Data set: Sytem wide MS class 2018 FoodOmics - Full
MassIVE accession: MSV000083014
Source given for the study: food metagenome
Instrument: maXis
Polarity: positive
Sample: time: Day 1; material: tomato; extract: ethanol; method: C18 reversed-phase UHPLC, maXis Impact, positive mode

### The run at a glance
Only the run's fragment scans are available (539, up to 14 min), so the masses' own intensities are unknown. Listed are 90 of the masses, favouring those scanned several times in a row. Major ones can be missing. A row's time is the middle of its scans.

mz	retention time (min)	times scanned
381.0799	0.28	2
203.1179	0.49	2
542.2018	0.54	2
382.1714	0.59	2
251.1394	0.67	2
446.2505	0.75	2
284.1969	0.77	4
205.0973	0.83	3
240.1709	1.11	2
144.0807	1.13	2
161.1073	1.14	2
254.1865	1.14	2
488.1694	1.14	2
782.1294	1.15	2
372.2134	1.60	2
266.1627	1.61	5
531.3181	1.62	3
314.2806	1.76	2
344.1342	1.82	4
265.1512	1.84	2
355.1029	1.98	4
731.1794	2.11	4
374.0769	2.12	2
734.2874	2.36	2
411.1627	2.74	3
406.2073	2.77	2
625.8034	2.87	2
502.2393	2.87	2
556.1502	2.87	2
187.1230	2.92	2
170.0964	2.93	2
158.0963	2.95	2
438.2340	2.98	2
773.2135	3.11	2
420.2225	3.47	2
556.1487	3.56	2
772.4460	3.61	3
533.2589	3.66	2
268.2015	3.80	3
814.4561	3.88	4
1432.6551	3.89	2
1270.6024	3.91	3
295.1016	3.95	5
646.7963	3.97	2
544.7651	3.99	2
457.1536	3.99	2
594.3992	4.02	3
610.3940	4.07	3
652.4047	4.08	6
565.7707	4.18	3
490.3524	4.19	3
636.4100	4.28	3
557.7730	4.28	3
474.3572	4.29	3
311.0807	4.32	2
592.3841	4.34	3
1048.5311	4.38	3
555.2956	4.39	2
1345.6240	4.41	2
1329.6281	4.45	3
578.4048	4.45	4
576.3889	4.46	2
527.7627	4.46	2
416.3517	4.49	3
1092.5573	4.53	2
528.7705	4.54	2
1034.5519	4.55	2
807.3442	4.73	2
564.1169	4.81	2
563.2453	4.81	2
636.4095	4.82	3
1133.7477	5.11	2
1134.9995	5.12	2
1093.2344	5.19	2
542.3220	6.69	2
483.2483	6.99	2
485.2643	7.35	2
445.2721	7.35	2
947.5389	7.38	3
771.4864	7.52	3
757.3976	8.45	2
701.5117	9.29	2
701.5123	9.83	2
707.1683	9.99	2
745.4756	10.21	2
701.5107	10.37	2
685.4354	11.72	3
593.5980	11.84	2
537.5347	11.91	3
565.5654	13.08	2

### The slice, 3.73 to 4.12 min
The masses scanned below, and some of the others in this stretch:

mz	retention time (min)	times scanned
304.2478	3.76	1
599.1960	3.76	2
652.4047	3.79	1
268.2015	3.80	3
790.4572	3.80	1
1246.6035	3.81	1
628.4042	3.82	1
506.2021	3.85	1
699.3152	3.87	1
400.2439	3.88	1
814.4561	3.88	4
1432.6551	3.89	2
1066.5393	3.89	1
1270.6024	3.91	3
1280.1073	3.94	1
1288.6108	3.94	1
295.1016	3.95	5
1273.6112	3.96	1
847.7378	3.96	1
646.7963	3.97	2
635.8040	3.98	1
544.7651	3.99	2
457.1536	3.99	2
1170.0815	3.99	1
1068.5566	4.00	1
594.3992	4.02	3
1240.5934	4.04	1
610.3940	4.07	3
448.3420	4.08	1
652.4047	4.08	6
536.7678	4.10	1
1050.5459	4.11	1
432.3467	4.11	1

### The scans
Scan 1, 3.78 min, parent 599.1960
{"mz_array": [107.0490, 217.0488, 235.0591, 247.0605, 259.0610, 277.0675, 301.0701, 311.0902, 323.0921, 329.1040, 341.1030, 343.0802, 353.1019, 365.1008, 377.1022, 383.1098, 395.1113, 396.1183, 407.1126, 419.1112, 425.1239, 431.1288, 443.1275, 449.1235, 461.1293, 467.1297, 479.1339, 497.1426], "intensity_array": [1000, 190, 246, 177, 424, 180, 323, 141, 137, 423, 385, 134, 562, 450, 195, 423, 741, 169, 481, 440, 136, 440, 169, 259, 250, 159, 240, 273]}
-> [M+H]+ of C27H34O15, probably Phloretin + C-Hex, C-Hex, O=C(CCc1ccc(O)cc1)c1c(O)c(C2OC(CO)C(O)C(O)C2O)c(O)c(C2OC(CO)C(O)C(O)C2O)c1O.

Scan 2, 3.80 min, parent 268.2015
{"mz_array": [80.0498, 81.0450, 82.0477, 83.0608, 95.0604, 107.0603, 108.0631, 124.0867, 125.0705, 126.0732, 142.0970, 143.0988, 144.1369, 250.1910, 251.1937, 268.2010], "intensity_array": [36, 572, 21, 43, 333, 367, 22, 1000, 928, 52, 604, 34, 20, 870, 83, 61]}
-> Tentatively CCCCCCCC(=O)NC(CO)Cc1cnc[nH]1 (C14H25N3O2, [M+H]+).
Structure candidates for C14H25N3O2 [M+H]+, most likely first:
  64% CCCCCCCC(=O)NC(CO)Cc1cnc[nH]1
  36% something else
Annotated peaks:
  m/z 81.0450 C4H5N2+
  m/z 83.0608 C4H7N2+
  m/z 95.0604 C5H7N2+
  m/z 107.0603 C6H7N2+
  m/z 124.0867 C6H10N3+
  m/z 125.0705 C6H9N2O+
  m/z 142.0970 C6H12N3O+
  m/z 250.1910 C14H24N3O+ (H2O lost)
  m/z 268.2010 precursor

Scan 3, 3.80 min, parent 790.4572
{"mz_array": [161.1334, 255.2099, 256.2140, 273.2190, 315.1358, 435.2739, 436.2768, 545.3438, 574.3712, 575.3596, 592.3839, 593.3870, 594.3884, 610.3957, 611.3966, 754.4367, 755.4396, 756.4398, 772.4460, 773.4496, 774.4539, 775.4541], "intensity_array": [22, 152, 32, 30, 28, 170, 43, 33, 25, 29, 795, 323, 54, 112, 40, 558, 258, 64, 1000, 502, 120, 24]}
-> Best ion formula, uncertain: C39H68NO15+. Another ion of the same compound would help confirm this.
Annotated peaks:
  m/z 255.2099 C19H27+
  m/z 435.2739 C25H39O6+
  m/z 592.3839 C33H54NO8+
  m/z 610.3957 C33H56NO9+
  m/z 754.4367 C39H64NO13+ (2 H2O lost)
  m/z 772.4460 C39H66NO14+ (H2O lost)

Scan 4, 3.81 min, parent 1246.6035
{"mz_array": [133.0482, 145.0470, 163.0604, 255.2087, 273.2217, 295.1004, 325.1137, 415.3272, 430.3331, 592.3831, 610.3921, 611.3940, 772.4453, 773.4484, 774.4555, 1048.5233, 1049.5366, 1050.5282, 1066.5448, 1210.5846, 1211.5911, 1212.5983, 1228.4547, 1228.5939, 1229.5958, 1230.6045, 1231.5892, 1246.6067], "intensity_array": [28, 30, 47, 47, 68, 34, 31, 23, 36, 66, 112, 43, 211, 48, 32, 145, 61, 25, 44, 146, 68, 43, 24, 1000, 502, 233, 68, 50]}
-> Best ion formula, uncertain: C56H96NO29+. Another ion of the same compound would help confirm this.
Annotated peaks:
  m/z 163.0604 C6H11O5+
  m/z 273.2217 C19H29O+
  m/z 772.4453 C39H66NO14+
  m/z 1048.5233 C54H80O20+•
  m/z 1049.5366 C47H85O25+
  m/z 1066.5448 C50H84NO23+
  m/z 1210.5846 C56H92NO27+ (2 H2O lost)
  m/z 1228.5939 C56H94NO28+ (H2O lost)
  m/z 1246.6067 precursor

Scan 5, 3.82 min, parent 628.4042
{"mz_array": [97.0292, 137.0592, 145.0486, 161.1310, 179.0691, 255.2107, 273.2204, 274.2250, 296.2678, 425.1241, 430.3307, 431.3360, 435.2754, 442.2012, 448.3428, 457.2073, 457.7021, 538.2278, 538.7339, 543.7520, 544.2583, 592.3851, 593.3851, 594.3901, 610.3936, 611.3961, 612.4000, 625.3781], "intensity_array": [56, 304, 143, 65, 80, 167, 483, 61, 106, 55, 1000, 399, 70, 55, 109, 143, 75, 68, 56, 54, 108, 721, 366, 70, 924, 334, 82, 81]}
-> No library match. Candidate ion formulas, none certain: C33H58NO10+ 0.87. If right, neutral C33H57NO10, [M+H]+. Under C33H58NO10+: assigned product ions: 610.3936 C33H56NO9+, 592.3851 C33H54NO8+, 457.2073 C22H33O10+, 448.3428 C27H46NO4+, 435.2754 C25H39O6+, 430.3307 C27H44NO3+, 273.2204 C19H29O+, 255.2107 C19H27+, 145.0486 C6H9O4+, 137.0592 C8H9O2+, 97.0292 C5H5O2+. Losses from the precursor: H2O to 610.3936.

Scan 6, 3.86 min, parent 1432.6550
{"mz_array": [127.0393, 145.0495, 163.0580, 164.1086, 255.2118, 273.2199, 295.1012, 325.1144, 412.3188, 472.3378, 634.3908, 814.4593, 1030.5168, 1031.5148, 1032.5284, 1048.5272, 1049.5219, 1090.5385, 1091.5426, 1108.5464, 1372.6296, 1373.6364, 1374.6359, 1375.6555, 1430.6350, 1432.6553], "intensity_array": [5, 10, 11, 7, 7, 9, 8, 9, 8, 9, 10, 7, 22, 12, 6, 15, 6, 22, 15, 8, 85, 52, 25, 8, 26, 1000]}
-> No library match. Formula: undetermined. Losses from the precursor: C2H4O2 to 1372.6296. Fragments with one fitting formula: 145.0495 C6H9O4+, 127.0393 C6H7O3+.

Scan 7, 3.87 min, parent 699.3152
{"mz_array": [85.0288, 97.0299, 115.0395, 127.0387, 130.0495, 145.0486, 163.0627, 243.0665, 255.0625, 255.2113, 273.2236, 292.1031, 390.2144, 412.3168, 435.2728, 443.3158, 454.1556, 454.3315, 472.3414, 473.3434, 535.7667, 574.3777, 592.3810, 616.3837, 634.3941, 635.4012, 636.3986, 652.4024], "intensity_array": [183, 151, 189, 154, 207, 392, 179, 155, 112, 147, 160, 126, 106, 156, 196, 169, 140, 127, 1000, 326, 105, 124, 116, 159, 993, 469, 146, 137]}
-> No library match. Formula: undetermined. Fragments with one fitting formula: 130.0495 C5H8NO3+, 127.0387 C6H7O3+, 115.0395 C5H7O3+, 85.0288 C4H5O2+.

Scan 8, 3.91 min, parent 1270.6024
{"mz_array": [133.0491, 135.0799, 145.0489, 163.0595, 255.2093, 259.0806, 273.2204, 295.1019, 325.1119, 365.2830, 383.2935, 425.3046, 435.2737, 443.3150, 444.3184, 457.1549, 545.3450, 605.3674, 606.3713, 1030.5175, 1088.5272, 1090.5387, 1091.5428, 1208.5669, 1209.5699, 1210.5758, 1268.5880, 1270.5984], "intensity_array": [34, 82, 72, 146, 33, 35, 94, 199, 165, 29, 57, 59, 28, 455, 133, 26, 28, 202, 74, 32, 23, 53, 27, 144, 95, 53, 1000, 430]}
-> Best ion formula, uncertain: C58H96NO29+.

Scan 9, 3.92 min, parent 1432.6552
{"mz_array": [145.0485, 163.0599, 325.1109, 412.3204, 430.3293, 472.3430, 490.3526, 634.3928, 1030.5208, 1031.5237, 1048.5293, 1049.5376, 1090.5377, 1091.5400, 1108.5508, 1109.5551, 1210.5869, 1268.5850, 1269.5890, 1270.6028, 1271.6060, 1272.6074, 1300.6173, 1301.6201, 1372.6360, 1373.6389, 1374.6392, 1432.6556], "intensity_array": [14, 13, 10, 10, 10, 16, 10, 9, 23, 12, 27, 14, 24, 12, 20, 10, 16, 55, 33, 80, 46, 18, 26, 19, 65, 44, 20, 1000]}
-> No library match. Formula: undetermined. Losses from the precursor: C2H4O2 to 1372.6360, C6H10O5 to 1270.6028, C12H20O10 to 1108.5508. Fragments with one fitting formula: 163.0599 C6H11O5+.

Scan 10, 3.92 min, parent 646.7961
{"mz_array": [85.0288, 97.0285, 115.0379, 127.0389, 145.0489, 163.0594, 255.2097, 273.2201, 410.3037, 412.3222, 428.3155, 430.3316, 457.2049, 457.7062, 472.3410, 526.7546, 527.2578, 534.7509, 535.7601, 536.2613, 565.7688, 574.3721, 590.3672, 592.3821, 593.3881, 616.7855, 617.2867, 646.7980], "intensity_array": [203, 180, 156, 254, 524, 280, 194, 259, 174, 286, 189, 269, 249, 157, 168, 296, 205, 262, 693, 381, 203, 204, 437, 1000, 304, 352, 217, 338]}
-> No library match. Formula: undetermined. Losses from the precursor: CH2O to 616.7855. Fragments with one fitting formula: 127.0389 C6H7O3+, 97.0285 C5H5O2+, 85.0288 C4H5O2+.

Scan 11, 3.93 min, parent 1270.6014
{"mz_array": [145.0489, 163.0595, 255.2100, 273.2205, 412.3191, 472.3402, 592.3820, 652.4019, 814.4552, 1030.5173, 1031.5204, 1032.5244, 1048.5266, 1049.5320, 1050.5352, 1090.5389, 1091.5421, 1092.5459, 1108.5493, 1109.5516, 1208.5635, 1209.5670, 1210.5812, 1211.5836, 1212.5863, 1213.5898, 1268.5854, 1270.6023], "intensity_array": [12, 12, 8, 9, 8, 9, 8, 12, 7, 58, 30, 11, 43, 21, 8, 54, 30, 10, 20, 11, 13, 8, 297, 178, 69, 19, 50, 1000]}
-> Ion C58H96NO29+, likely [M+H]+ of C58H95NO29; structure open. Class: Steroids and steroid derivatives.
Structure candidates for C58H95NO29 [M+H]+, most likely first:
  47% Esculeoside A, CC(=O)OC1CC(COC2OC(CO)C(O)C(O)C2O)CNC12OC1CC3C4CCC5CC(OC6OC(CO)C(OC7OC(CO)C(O)C(OC8OCC(O)C(O)C8O)C7OC7OC(CO)C(O)C(O)C7O)C(O)C6O)CCC5(C)C4CCC3(C)C1C2C
  9% CC(=O)OC1C(OC2OC(CO)C(O)C(O)C2O)C(C)CNC12OC1CC3C4CCC5CC(OC6OC(CO)C(OC7OC(CO)C(O)C(OC8OCC(O)C(O)C8O)C7OC7OC(CO)C(O)C(O)C7O)C(O)C6O)CCC5(C)C4CCC3(C)C1C2C
  9% CC(=O)OC1CC(COC2OC(CO)C(O)C(O)C2O)CNC12OC1CC3C4CCC5CC(OC6OC(CO)C(OC7OC(CO)C(OC8OCC(O)C(O)C8O)C(O)C7OC7OC(CO)C(O)C(O)C7O)C(O)C6O)CCC5(C)C4CCC3(C)C1C2C
  6% CC(=O)OC1CC(COC2OC(CO)C(O)C(O)C2O)CNC12OC1CC3C4CCC5CC(OC6OC(CO)C(OC7OC(CO)C(O)C(O)C7OC7OC(CO)C(O)C(OC8OCC(O)C(O)C8O)C7O)C(O)C6O)CCC5(C)C4CCC3(C)C1C2C
  29% something else
Annotated peaks:
  m/z 163.0595 C6H11O5+
  m/z 1048.5266 C47H84O25+•
  m/z 1091.5421 C56H83O21+
  m/z 1210.5812 C56H92NO27+ (C2H4O2 lost)
  m/z 1270.6023 precursor

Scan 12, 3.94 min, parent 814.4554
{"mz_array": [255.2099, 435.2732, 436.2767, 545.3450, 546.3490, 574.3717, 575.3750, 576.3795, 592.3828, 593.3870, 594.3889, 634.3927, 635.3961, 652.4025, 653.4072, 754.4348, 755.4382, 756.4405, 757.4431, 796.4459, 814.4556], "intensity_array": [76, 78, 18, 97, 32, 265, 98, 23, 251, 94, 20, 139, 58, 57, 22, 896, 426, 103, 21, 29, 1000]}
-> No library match. Formula: undetermined. Losses from the precursor: C2H4O2 to 754.4348, C6H12O6 to 634.3927.

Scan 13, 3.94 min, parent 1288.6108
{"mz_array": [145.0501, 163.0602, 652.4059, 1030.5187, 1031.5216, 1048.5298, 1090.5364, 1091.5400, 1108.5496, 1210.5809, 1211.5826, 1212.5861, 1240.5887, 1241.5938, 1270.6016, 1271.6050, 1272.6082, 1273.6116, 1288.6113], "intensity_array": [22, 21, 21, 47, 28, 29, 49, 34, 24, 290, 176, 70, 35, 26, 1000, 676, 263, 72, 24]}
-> Best ion formula, uncertain: C58H98NO30+. Another ion of the same compound would help confirm this.
Annotated peaks:
  m/z 1030.5187 C50H80NO21+
  m/z 1270.6016 C58H96NO29+ (H2O lost)
  m/z 1288.6113 precursor

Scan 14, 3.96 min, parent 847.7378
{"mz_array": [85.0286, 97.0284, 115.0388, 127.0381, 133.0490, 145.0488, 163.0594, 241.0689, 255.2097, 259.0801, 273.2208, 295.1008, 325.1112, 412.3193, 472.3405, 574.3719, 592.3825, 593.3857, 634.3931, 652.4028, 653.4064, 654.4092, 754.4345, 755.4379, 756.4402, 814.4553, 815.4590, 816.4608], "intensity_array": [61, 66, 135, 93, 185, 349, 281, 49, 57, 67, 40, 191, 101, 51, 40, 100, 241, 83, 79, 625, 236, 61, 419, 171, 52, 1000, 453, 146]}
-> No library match. Formula: undetermined. Fragments with one fitting formula: 115.0388 C5H7O3+, 97.0284 C5H5O2+, 85.0286 C4H5O2+.

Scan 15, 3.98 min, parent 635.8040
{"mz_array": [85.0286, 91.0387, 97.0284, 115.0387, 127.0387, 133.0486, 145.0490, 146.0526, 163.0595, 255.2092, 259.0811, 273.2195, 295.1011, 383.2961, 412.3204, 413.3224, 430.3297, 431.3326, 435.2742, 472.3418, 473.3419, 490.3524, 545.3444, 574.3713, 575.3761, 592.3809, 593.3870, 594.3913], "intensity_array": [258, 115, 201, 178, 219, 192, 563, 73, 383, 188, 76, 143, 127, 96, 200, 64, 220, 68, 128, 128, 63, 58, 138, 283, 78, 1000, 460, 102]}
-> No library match. Formula: undetermined. Fragments with one fitting formula: 127.0387 C6H7O3+, 115.0387 C5H7O3+, 97.0284 C5H5O2+, 91.0387 C3H7O3+, 85.0286 C4H5O2+.

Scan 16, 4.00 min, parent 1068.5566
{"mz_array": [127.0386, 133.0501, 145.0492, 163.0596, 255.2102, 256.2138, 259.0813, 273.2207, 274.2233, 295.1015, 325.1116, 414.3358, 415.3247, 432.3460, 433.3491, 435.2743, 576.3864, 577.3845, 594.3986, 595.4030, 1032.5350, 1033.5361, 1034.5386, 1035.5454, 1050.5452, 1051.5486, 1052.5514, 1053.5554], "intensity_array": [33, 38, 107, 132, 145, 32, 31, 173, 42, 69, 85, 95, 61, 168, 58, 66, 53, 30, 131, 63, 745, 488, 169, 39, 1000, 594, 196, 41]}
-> Best ion formula, uncertain: C50H86NO23+.
Annotated peaks:
  m/z 145.0492 C6H9O4+
  m/z 163.0596 C6H11O5+
  m/z 255.2102 C19H27+
  m/z 273.2207 C19H29O+
  m/z 295.1015 C11H19O9+
  m/z 325.1116 C12H21O10+
  m/z 414.3358 C27H44NO2+
  m/z 432.3460 C27H46NO3+
  m/z 435.2743 C25H39O6+
  m/z 594.3986 C33H56NO8+
  m/z 1032.5350 C50H82NO21+ (2 H2O lost)
  m/z 1050.5452 C50H84NO22+ (H2O lost)

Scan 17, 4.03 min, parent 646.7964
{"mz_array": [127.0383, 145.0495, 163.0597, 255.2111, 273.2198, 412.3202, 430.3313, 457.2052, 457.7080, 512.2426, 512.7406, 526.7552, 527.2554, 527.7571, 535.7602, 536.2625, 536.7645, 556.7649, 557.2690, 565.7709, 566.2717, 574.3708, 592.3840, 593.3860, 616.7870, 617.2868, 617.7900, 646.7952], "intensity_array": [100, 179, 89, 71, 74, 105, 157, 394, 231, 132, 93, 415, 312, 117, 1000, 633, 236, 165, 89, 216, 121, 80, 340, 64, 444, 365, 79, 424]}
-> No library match. Formula: undetermined. Losses from the precursor: CH2O to 616.7870. Fragments with one fitting formula: 145.0495 C6H9O4+.

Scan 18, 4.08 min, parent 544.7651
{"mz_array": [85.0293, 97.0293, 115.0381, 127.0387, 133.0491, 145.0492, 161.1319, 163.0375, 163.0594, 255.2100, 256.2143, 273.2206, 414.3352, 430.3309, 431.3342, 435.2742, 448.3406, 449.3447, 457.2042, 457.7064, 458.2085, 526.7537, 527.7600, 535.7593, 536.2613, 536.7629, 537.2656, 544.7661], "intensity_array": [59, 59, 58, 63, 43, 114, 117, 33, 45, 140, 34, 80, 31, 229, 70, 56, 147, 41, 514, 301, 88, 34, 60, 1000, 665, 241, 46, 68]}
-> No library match. Formula: undetermined. Fragments with one fitting formula: 161.1319 C12H17+, 127.0387 C6H7O3+.

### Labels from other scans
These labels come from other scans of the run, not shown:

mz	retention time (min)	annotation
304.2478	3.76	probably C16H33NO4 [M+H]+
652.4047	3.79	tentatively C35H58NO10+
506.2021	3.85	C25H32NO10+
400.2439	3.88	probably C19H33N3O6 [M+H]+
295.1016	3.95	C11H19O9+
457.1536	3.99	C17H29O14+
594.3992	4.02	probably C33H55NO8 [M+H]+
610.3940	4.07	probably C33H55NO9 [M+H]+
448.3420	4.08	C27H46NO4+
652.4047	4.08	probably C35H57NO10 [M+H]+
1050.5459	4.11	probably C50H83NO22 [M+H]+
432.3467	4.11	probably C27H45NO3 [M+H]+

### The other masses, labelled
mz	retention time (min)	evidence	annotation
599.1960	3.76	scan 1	likely Phloretin + C-Hex, C-Hex, C27H34O15 [M+H]+
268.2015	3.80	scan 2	tentatively CCCCCCCC(=O)NC(CO)Cc1cnc[nH]1, C14H25N3O2 [M+H]+
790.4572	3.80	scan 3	tentatively C39H68NO15+
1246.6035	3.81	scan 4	tentatively C56H96NO29+
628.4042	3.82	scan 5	unknown
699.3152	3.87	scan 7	unknown
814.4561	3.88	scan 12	unknown
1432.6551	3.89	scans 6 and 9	unknown
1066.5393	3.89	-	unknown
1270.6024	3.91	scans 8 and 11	probably C58H95NO29 [M+H]+
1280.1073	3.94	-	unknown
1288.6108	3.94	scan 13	tentatively C58H98NO30+
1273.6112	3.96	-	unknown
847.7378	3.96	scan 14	unknown
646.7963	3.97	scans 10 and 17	unknown
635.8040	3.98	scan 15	unknown
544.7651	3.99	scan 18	unknown
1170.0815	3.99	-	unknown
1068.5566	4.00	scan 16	tentatively C50H86NO23+
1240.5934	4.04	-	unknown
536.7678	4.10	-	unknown